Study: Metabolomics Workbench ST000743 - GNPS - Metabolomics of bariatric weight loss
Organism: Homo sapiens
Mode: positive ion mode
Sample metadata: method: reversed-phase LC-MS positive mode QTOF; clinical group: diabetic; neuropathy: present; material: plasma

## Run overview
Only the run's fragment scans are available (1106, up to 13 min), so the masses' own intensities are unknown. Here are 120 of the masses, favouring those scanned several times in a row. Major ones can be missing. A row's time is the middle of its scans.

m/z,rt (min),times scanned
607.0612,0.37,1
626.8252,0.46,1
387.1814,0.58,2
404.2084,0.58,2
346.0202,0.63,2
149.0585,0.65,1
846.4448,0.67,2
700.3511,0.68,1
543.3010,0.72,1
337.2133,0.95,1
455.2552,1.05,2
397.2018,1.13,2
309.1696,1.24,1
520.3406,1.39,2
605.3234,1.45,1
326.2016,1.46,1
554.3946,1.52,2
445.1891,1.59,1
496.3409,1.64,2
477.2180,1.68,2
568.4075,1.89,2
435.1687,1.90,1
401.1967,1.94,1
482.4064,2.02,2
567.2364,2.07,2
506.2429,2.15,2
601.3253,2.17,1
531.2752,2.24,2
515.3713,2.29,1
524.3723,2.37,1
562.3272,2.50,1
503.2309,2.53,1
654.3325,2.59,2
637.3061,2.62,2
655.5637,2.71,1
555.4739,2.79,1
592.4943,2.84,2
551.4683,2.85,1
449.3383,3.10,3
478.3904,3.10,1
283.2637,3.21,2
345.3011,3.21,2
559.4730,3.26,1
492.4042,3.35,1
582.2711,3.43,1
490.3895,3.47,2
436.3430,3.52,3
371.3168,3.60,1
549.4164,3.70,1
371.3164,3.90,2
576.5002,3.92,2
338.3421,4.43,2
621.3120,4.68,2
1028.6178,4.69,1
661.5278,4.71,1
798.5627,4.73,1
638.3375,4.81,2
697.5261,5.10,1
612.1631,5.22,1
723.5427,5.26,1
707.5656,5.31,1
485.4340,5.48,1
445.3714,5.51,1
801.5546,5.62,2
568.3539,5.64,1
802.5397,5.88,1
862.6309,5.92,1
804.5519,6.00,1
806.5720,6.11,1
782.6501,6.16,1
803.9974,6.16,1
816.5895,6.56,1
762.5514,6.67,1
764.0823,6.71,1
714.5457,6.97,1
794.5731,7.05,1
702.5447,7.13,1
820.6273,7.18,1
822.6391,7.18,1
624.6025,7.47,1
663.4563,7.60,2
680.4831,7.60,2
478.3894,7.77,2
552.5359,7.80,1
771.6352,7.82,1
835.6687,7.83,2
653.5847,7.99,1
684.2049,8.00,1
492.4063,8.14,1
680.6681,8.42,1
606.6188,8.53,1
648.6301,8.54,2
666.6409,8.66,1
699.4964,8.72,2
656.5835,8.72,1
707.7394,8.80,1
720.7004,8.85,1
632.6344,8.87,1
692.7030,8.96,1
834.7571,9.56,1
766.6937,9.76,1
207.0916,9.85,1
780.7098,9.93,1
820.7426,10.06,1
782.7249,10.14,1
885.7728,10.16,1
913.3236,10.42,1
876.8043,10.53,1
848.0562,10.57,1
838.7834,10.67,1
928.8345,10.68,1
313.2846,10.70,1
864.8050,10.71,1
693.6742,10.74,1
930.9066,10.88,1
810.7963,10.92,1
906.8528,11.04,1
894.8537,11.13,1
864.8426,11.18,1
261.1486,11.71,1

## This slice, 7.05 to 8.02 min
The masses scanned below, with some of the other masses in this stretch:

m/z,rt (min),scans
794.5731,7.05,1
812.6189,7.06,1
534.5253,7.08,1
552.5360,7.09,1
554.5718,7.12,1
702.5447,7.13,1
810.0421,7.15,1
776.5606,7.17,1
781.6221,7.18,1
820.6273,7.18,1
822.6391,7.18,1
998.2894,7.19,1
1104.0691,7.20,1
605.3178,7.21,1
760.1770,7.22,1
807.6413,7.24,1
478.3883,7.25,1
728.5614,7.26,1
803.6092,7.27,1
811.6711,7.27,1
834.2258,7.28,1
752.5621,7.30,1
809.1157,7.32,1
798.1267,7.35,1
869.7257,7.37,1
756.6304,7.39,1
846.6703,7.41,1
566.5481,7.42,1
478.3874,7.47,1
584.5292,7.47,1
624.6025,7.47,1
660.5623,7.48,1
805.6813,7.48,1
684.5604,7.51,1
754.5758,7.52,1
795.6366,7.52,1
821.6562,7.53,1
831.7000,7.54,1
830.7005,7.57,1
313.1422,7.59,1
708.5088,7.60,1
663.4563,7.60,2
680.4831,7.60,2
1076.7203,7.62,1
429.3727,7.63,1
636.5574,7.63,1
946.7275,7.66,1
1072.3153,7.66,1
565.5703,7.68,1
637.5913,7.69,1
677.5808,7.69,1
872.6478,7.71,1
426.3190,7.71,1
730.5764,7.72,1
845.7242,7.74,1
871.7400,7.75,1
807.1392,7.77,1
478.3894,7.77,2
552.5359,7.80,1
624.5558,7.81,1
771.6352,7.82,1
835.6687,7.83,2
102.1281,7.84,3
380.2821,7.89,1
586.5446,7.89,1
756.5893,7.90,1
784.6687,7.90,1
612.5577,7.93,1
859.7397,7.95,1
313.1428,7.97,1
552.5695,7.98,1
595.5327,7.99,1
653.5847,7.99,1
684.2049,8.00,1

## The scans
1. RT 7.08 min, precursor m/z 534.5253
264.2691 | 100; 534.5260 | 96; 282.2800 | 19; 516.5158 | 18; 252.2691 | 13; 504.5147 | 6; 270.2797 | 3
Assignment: Ion formula C35H68NO2+; adduct and structure open. Likely class: Sphingolipids.
Peak assignments: 252.2691 = C17H34N+; 264.2691 = C18H34N+; 282.2800 = C18H36NO+; 504.5147 = C34H66NO+ loss of CH2O; 516.5158 = C35H66NO+ loss of H2O; 534.5260 = C35H68NO2+ (precursor)

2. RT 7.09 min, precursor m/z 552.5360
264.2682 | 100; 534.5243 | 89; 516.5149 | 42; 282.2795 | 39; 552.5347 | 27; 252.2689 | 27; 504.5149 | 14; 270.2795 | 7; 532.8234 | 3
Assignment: Fragments are those of a ceramide. Mass fits Cer 18:1;O2/17:0, C35H69NO3, as [M+H]+.
Peak assignments: 252.2689 = C17H34N+; 264.2682 = C18H34N+; 270.2795 = C17H36NO+; 282.2795 = C18H36NO+; 504.5149 = C34H66NO+ loss of CH4O2; 516.5149 = C35H66NO+ loss of 2 H2O; 534.5243 = C35H68NO2+ loss of H2O; 552.5347 = C35H70NO3+ (precursor)

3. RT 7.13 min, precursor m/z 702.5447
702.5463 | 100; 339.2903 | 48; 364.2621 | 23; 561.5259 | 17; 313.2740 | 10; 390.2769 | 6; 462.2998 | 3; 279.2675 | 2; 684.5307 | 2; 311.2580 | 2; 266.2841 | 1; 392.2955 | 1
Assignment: Ion C39H77NO7P+, likely [M+H]+ of C39H76NO7P; structure open. Likely class: Glycerophospholipids.
Peak assignments: 279.2675 = C19H35O+; 313.2740 = C19H37O3+; 339.2903 = C21H39O3+; 390.2769 = C20H41NO4P+; 462.2998 = C23H45NO6P+; 561.5259 = C37H69O3+ loss of C2H8NO4P; 684.5307 = C39H75NO6P+ loss of H2O; 702.5463 = C39H77NO7P+ (precursor)

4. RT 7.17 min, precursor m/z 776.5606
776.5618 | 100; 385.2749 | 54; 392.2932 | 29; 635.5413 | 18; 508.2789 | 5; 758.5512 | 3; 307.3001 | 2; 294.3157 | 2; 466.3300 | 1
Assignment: Tentatively the lipid PE O-40:7 (C45H78NO7P, [M+H]+).
Peak assignments: 307.3001 = C21H39O+; 385.2749 = C25H37O3+; 508.2789 = C27H43NO6P+; 635.5413 = C43H71O3+ loss of C2H8NO4P; 758.5512 = C45H77NO6P+ loss of H2O; 776.5618 = C45H79NO7P+ (precursor)

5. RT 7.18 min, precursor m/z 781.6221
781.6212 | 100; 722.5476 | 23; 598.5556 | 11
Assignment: Ion C43H87N2NaO6P+, likely [M+Na]+ of C43H87N2O6P; structure open. Likely class: Sphingolipids.
Peak assignments: 722.5476 = C40H78NNaO6P+ loss of C3H9N; 781.6212 = C43H87N2NaO6P+ (precursor)

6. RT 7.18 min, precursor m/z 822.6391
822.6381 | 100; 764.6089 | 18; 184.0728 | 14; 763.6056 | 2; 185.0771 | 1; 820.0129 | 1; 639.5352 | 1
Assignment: Lipid: PC O-40:5 (C48H88NO7P, [M+H]+).
Peak assignments: 184.0728 = C5H15NO4P+; 764.6089 = C46H85O6P+•; 822.6381 = C48H89NO7P+ (precursor)

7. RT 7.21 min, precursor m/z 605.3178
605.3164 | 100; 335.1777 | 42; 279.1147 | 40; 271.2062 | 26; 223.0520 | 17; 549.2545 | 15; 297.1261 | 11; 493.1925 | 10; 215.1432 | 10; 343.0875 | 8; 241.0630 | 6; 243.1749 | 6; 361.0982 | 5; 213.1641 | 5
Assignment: Tentative: Bis (2,4-di-tert-butylphenyl) pentaerythritol diphosphite (C33H50O6P2, [M+H]+), CC(C)(C)c1ccc(OP2OCC3(CO2)COP(Oc2ccc(C(C)(C)C)cc2C(C)(C)C)OC3)c(C(C)(C)C)c1, or a close isomer.
Peak assignments: 213.1641 = C16H21+; 215.1432 = C15H19O+; 223.0520 = C11H12O3P+; 243.1749 = C17H23O+; 271.2062 = C19H27O+; 335.1777 = C19H28O3P+; 605.3164 = C33H51O6P2+ (precursor)

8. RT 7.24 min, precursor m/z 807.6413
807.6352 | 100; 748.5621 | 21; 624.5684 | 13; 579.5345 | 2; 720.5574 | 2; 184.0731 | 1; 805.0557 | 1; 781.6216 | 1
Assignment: [M+Na]+ of SM 40:2;O2, C45H89N2O6P.
Peak assignments: 748.5621 = C42H80NNaO6P+ loss of C3H9N; 807.6352 = C45H89N2NaO6P+ (precursor)

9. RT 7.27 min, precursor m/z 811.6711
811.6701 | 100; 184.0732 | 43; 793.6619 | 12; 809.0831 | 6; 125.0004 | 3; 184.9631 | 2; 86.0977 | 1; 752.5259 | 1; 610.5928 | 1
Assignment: [M+H]+ of SM 42:3;O2, C47H91N2O6P (rule-based lipid annotation).
Peak assignments: 125.0004 = C2H6O4P+; 184.0732 = C5H15NO4P+; 793.6619 = C47H90N2O5P+ loss of H2O; 811.6701 = C47H92N2O6P+ (precursor)

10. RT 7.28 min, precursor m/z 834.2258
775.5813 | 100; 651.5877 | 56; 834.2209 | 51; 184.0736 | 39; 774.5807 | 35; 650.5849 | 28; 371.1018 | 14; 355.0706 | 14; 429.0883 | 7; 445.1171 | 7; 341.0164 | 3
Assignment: Reads as siloxane background ion. A better scan would help confirm this.

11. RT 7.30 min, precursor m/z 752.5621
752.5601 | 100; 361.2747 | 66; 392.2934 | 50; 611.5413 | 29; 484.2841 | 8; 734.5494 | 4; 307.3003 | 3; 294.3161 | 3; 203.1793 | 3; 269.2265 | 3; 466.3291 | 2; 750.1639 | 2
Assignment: [M+H]+ of PE O-38:5, C43H78NO7P.
Peak assignments: 203.1793 = C15H23+; 269.2265 = C20H29+; 294.3161 = C20H40N+; 307.3003 = C21H39O+; 361.2747 = C23H37O3+; 484.2841 = C25H43NO6P+; 611.5413 = C41H71O3+ loss of C2H8NO4P; 734.5494 = C43H77NO6P+ loss of H2O; 752.5601 = C43H79NO7P+ (precursor)

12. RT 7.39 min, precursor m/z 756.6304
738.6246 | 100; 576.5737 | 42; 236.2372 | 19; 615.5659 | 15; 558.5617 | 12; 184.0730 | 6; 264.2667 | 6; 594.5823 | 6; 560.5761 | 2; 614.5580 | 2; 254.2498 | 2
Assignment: Ion C44H86NO8+, likely [M+H]+ of C44H85NO8; structure open. Likely class: Sphingolipids.
Peak assignments: 236.2372 = C16H30N+; 264.2667 = C18H34N+; 558.5617 = C38H72NO+ loss of C6H14O7; 576.5737 = C38H74NO2+ loss of C6H12O6; 594.5823 = C38H76NO3+ loss of C6H10O5; 738.6246 = C44H84NO7+ loss of H2O

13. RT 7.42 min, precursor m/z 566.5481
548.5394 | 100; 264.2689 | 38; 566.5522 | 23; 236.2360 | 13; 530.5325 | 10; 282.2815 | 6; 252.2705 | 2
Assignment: C36H71NO3, seen as [M+H]+: Cer 36:1;O2. (ceramide).
Peak assignments: 264.2689 = C18H34N+; 548.5394 = C36H70NO2+ loss of H2O; 566.5522 = C36H72NO3+ (precursor)

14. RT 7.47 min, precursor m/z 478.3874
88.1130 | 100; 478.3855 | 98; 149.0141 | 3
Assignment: Ion formula probably C29H52NO4+. A better scan would help confirm this.

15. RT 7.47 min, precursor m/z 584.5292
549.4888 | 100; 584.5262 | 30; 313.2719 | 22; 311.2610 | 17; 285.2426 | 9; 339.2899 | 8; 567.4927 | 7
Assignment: Ion C35H70NO5+, likely [M+NH4]+ of C35H66O5; structure open. Likely class: Glycerolipids.
Peak assignments: 285.2426 = C17H33O3+; 311.2610 = C22H33N+•; 313.2719 = C19H37O3+; 339.2899 = C21H39O3+; 549.4888 = C35H65O4+ loss of H2O + NH3; 584.5262 = C35H70NO5+ (precursor)

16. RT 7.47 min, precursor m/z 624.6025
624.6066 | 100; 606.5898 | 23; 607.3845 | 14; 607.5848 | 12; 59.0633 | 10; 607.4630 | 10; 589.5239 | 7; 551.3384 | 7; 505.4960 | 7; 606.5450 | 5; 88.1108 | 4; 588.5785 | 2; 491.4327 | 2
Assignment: Precursor loses H2O to 606.5898, 2 H2O to 588.5785.

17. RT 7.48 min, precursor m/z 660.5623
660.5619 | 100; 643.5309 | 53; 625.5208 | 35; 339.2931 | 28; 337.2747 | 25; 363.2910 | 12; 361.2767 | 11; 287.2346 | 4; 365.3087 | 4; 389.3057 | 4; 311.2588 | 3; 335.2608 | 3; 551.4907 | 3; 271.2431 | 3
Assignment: Precursor loses NH3 to 643.5309, H2O + NH3 to 625.5208. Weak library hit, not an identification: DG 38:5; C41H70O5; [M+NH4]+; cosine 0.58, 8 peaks.

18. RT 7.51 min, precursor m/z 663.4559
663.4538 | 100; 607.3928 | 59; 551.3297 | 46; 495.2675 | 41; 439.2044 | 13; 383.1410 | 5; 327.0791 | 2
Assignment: Level 2: Tris(2,4-di-tert-butylphenyl)phosphate | C42H63O4P | [M+H]+ | CC(C)(C)c1ccc(OP(=O)(Oc2ccc(C(C)(C)C)cc2C(C)(C)C)Oc2ccc(C(C)(C)C)cc2C(C)(C)C)c(C(C)(C)C)c1. (Organic phosphoric acids and derivatives).
Peak assignments: 383.1410 = C22H24O4P+; 439.2044 = C26H32O4P+; 495.2675 = C30H40O4P+ loss of C12H24; 551.3297 = C34H48O4P+ loss of C8H16; 607.3928 = C38H56O4P+ loss of C4H8; 663.4538 = C42H64O4P+ (precursor)

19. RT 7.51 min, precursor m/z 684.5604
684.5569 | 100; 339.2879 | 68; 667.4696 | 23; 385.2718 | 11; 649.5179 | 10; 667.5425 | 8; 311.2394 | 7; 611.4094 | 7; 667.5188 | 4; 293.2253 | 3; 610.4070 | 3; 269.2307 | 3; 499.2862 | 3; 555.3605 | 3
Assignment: DG 18:1_22:6, C43H70O5, [M+NH4]+; diacylglycerol by its class-specific fragments.
Peak assignments: 293.2253 = C22H29+; 339.2879 = C21H39O3+; 385.2718 = C25H37O3+; 649.5179 = C43H69O4+ loss of H2O + NH3; 684.5569 = C43H74NO5+ (precursor)

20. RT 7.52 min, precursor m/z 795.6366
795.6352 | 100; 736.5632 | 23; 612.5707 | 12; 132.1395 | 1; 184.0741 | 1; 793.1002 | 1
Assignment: Ion C44H89N2NaO6P+, likely [M+Na]+ of C44H89N2O6P; structure open. Likely class: Sphingolipids.
Peak assignments: 736.5632 = C41H80NNaO6P+ loss of C3H9N; 795.6352 = C44H89N2NaO6P+ (precursor)

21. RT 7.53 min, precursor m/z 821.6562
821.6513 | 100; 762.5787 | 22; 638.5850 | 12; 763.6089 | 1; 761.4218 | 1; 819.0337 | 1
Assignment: Ion C46H91N2NaO6P+, likely [M+Na]+ of C46H91N2O6P; structure open. Likely class: Sphingolipids.
Peak assignments: 762.5787 = C43H82NNaO6P+ loss of C3H9N; 821.6513 = C46H91N2NaO6P+ (precursor)

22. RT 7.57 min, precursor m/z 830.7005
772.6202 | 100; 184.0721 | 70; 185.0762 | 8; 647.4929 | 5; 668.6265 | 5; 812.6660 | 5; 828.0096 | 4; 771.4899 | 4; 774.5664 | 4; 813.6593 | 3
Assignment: Lipid: PC O-40:1 (C48H96NO7P, [M+H]+). Sum composition; the individual chains are not resolved.
Peak assignments: 184.0721 = C5H15NO4P+; 772.6202 = C44H87NO7P+ loss of C4H10

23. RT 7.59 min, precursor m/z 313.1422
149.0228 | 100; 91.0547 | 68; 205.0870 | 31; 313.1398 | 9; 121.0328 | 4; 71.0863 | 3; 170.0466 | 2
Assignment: Likely Benzyl butyl phthalate, CCCCOC(=O)c1ccccc1C(=O)OCc1ccccc1 or a close isomer (C19H20O4, [M+H]+). Likely class: Benzene and substituted derivatives.
Peak assignments: 91.0547 = C7H7+; 149.0228 = C8H5O3+ loss of C11H16O; 313.1398 = C19H21O4+ (precursor)
Chance of each structure for C19H20O4 [M+H]+: 45% Benzyl butyl phthalate, CCCCOC(=O)c1ccccc1C(=O)OCc1ccccc1; 55% not listed

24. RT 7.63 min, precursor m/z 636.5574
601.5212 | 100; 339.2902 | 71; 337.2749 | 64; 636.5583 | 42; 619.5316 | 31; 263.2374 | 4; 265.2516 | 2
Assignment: Fragments are those of a diacylglycerol. Mass fits DG 18:1_18:2, C39H70O5, as [M+NH4]+.
Peak assignments: 337.2749 = C21H37O3+; 339.2902 = C21H39O3+; 601.5212 = C39H69O4+ loss of H2O + NH3; 619.5316 = C39H71O5+ loss of NH3; 636.5583 = C39H74NO5+ (precursor)

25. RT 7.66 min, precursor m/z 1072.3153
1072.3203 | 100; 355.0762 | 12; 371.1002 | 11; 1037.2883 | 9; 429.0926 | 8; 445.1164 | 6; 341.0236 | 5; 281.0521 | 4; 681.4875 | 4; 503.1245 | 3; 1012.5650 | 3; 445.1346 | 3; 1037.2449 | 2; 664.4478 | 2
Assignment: Reads as siloxane background ion.

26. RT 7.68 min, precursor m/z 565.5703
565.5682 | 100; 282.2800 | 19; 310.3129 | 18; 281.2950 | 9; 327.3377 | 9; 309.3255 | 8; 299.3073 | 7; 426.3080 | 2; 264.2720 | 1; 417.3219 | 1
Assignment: Likely N-[2-(hexadecanoylamino)ethyl]octadecanamide, CCCCCCCCCCCCCCCCCC(=O)NCCNC(=O)CCCCCCCCCCCCCCC or a close isomer (C36H72N2O2, [M+H]+). Likely class: Fatty Acyls.
Peak assignments: 281.2950 = C18H37N2+; 282.2800 = C18H36NO+; 309.3255 = C20H41N2+; 327.3377 = C20H43N2O+; 565.5682 = C36H73N2O2+ (precursor)

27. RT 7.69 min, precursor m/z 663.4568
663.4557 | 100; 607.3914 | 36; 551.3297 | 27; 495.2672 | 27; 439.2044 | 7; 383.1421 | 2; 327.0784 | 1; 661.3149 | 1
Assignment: Neutral formula C42H63O4P ([M+H]+); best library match Tris(2,4-di-tert-butylphenyl)phosphate, SMILES c1cc(OP(=O)(Oc2ccc(C(C)(C)C)cc2C(C)(C)C)Oc2ccc(C(C)(C)C)cc2C(C)(C)C)c(C(C)(C)C)cc1C(C)(C)C. Isomers are not excluded. Belongs to Organic acids and derivatives > Organic phosphoric acids and derivatives.
Peak assignments: 383.1421 = C22H24O4P+; 439.2044 = C26H32O4P+; 495.2672 = C30H40O4P+ loss of C12H24; 551.3297 = C34H48O4P+ loss of C8H16; 607.3914 = C38H56O4P+ loss of C4H8; 663.4557 = C42H64O4P+ (precursor)

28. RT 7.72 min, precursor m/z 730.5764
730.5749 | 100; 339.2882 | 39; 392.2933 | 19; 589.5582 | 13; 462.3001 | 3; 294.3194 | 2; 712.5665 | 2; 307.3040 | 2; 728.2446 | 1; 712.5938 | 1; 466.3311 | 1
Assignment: Tentatively the lipid PE O-36:2 (C41H80NO7P, [M+H]+).
Peak assignments: 339.2882 = C21H39O3+; 462.3001 = C23H45NO6P+; 589.5582 = C39H73O3+ loss of C2H8NO4P; 712.5665 = C41H79NO6P+ loss of H2O; 730.5749 = C41H81NO7P+ (precursor)

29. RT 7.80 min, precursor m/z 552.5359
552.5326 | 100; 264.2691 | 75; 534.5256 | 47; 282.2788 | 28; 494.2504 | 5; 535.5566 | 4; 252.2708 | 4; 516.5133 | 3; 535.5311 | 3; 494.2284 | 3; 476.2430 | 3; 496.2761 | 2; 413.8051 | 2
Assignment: [M+H]+ of Cer 18:1;O2/17:0, C35H69NO3 (rule-based lipid annotation).
Peak assignments: 264.2691 = C18H34N+; 282.2788 = C18H36NO+; 516.5133 = C35H66NO+ loss of 2 H2O; 534.5256 = C35H68NO2+ loss of H2O; 552.5326 = C35H70NO3+ (precursor)

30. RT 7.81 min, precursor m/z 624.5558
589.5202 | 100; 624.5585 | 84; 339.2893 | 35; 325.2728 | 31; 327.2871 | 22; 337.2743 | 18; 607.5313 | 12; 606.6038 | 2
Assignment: diacylglycerol; DG 35:2; C38H70O5; [M+NH4]+.
Peak assignments: 325.2728 = C20H37O3+; 327.2871 = C20H39O3+; 337.2743 = C21H37O3+; 339.2893 = C21H39O3+; 589.5202 = C38H69O4+ loss of H2O + NH3; 607.5313 = C38H71O5+ loss of NH3; 624.5585 = C38H74NO5+ (precursor)

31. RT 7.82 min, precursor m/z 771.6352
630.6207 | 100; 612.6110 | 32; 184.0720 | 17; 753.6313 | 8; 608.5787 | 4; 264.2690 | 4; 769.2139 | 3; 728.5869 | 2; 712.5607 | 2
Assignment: Ion formula C44H88N2O6P+; adduct and structure open. Likely class: Organic phosphoric acids and derivatives.
Peak assignments: 184.0720 = C5H15NO4P+

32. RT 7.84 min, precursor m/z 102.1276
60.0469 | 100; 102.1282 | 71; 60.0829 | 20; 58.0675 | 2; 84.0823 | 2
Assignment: Ion formula probably C6H16N+.

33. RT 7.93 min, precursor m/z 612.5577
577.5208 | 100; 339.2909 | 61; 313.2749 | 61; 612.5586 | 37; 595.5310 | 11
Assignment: Level 3: DG 16:0_18:1 | C37H70O5 | [M+NH4]+. Double-bond positions are not determined.
Peak assignments: 313.2749 = C19H37O3+; 339.2909 = C21H39O3+; 577.5208 = C37H69O4+ loss of H2O + NH3; 595.5310 = C37H71O5+ loss of NH3; 612.5586 = C37H74NO5+ (precursor)

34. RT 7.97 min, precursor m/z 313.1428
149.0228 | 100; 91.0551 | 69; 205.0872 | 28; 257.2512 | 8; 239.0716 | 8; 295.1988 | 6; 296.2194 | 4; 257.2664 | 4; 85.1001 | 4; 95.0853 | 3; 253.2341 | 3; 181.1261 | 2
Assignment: Likely Benzyl butyl phthalate, CCCCOC(=O)c1ccccc1C(=O)OCc1ccccc1 or a close isomer (C19H20O4, [M+H]+). Likely class: Benzene and substituted derivatives.
Peak assignments: 91.0551 = C7H7+; 149.0228 = C8H5O3+ loss of C11H16O
Chance of each structure for C19H20O4 [M+H]+: 44% Benzyl butyl phthalate, CCCCOC(=O)c1ccccc1C(=O)OCc1ccccc1; 56% not listed

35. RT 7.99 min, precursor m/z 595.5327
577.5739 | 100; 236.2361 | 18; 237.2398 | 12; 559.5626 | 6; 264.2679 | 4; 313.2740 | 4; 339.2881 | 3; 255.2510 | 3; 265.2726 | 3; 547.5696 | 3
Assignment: Elutes with scan 33, and the two masses fit one molecule, C37H70O5, as [M+NH4]+ there and [M+H]+ here. The ion is then C37H71O5+.

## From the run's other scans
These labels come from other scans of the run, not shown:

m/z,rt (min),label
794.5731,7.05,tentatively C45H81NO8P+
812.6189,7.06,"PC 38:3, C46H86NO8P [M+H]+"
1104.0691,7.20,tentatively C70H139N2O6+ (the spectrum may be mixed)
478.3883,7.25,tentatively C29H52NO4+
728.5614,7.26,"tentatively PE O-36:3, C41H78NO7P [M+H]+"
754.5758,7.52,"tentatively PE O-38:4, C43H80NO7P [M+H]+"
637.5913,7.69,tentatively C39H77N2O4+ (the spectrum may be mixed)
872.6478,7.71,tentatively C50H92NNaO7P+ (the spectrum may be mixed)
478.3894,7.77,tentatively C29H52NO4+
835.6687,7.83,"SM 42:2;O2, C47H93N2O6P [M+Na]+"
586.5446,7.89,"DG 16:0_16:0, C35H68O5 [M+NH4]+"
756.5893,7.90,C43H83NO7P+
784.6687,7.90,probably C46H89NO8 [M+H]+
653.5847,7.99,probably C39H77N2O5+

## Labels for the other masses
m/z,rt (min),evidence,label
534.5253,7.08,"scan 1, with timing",probably [M+H-H2O]+ of the molecule that gives 552.5360 (Cer 18:1;O2/17:0)
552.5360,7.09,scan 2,"Cer 18:1;O2/17:0, C35H69NO3 [M+H]+"
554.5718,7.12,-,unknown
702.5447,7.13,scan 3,probably C39H76NO7P [M+H]+
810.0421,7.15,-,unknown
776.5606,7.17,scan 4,"tentatively PE O-40:7, C45H78NO7P [M+H]+"
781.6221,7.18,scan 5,probably C43H87N2O6P [M+Na]+
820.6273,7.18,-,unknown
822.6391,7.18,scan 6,"PC O-40:5, C48H88NO7P [M+H]+"
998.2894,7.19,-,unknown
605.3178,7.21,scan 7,"tentatively Bis (2,4-di-tert-butylphenyl) pentaerythritol diphosphite or an isomer, C33H50O6P2 [M+H]+, usually a lab contaminant"
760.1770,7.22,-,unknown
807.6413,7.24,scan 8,"SM 40:2;O2, C45H89N2O6P [M+Na]+"
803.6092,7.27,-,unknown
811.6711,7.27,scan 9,"SM 42:3;O2, C47H91N2O6P [M+H]+"
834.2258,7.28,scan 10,probably a siloxane background ion
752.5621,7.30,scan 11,"PE O-38:5, C43H78NO7P [M+H]+"
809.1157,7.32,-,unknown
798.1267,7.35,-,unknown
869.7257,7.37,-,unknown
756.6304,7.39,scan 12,probably C44H85NO8 [M+H]+
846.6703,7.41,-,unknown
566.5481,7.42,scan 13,"putatively Cer 36:1;O2, C36H71NO3 [M+H]+"
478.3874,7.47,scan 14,tentatively C29H52NO4+
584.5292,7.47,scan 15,probably C35H66O5 [M+NH4]+
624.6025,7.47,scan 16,unknown
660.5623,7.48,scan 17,unknown
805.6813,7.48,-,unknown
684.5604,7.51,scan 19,"DG 18:1_22:6, C43H70O5 [M+NH4]+"
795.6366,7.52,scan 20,probably C44H89N2O6P [M+Na]+
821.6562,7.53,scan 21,probably C46H91N2O6P [M+Na]+
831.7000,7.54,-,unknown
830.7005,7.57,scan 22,"PC O-40:1, C48H96NO7P [M+H]+"
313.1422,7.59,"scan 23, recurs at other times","likely Benzyl butyl phthalate or an isomer, C19H20O4 [M+H]+, usually a lab contaminant (perhaps background, or a peak's tail)"
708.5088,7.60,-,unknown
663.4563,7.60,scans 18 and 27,"putatively Tris(2,4-di-tert-butylphenyl)phosphate, C42H63O4P [M+H]+, usually a lab contaminant"
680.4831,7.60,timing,"probably [M+NH4]+ of the molecule that gives 663.4563 (putatively Tris(2,4-di-tert-butylphenyl)phosphate), usually a lab contaminant"
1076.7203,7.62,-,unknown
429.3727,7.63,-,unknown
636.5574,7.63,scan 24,"DG 18:1_18:2, C39H70O5 [M+NH4]+"
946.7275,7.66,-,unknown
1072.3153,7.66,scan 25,probably a siloxane background ion
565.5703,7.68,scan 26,"likely N-[2-(hexadecanoylamino)ethyl]octadecanamide or an isomer, C36H72N2O2 [M+H]+, usually a lab contaminant"
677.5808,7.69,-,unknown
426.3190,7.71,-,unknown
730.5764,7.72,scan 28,"tentatively PE O-36:2, C41H80NO7P [M+H]+"
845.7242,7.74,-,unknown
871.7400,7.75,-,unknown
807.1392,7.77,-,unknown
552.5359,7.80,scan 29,"Cer 18:1;O2/17:0, C35H69NO3 [M+H]+"
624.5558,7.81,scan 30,"DG 35:2, C38H70O5 [M+NH4]+"
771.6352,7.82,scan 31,C44H88N2O6P+
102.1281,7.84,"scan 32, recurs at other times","tentatively C6H16N+ (perhaps background, or a peak's tail)"
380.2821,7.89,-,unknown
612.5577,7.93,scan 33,"DG 16:0_18:1, C37H70O5 [M+NH4]+"
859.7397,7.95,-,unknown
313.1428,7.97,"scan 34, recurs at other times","likely Benzyl butyl phthalate or an isomer, C19H20O4 [M+H]+, usually a lab contaminant (perhaps background, or a peak's tail)"
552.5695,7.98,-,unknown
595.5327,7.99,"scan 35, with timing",probably [M+H]+ of the molecule that gives 612.5577 (DG 16:0_18:1)
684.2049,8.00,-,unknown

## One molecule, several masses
- At 7.09 min, 2 masses probably come from one molecule, Cer 18:1;O2/17:0 (C35H69NO3): 552.5360 [M+H]+ and 534.5253 [M+H-H2O]+.
- At 7.60 min, 2 masses probably come from one molecule, putatively Tris(2,4-di-tert-butylphenyl)phosphate (C42H63O4P), usually a lab contaminant: 663.4563 [M+H]+ and 680.4831 [M+NH4]+.
- At 7.93 min, 2 masses probably come from one molecule, DG 16:0_18:1 (C37H70O5): 612.5577 [M+NH4]+ and 595.5327 [M+H]+.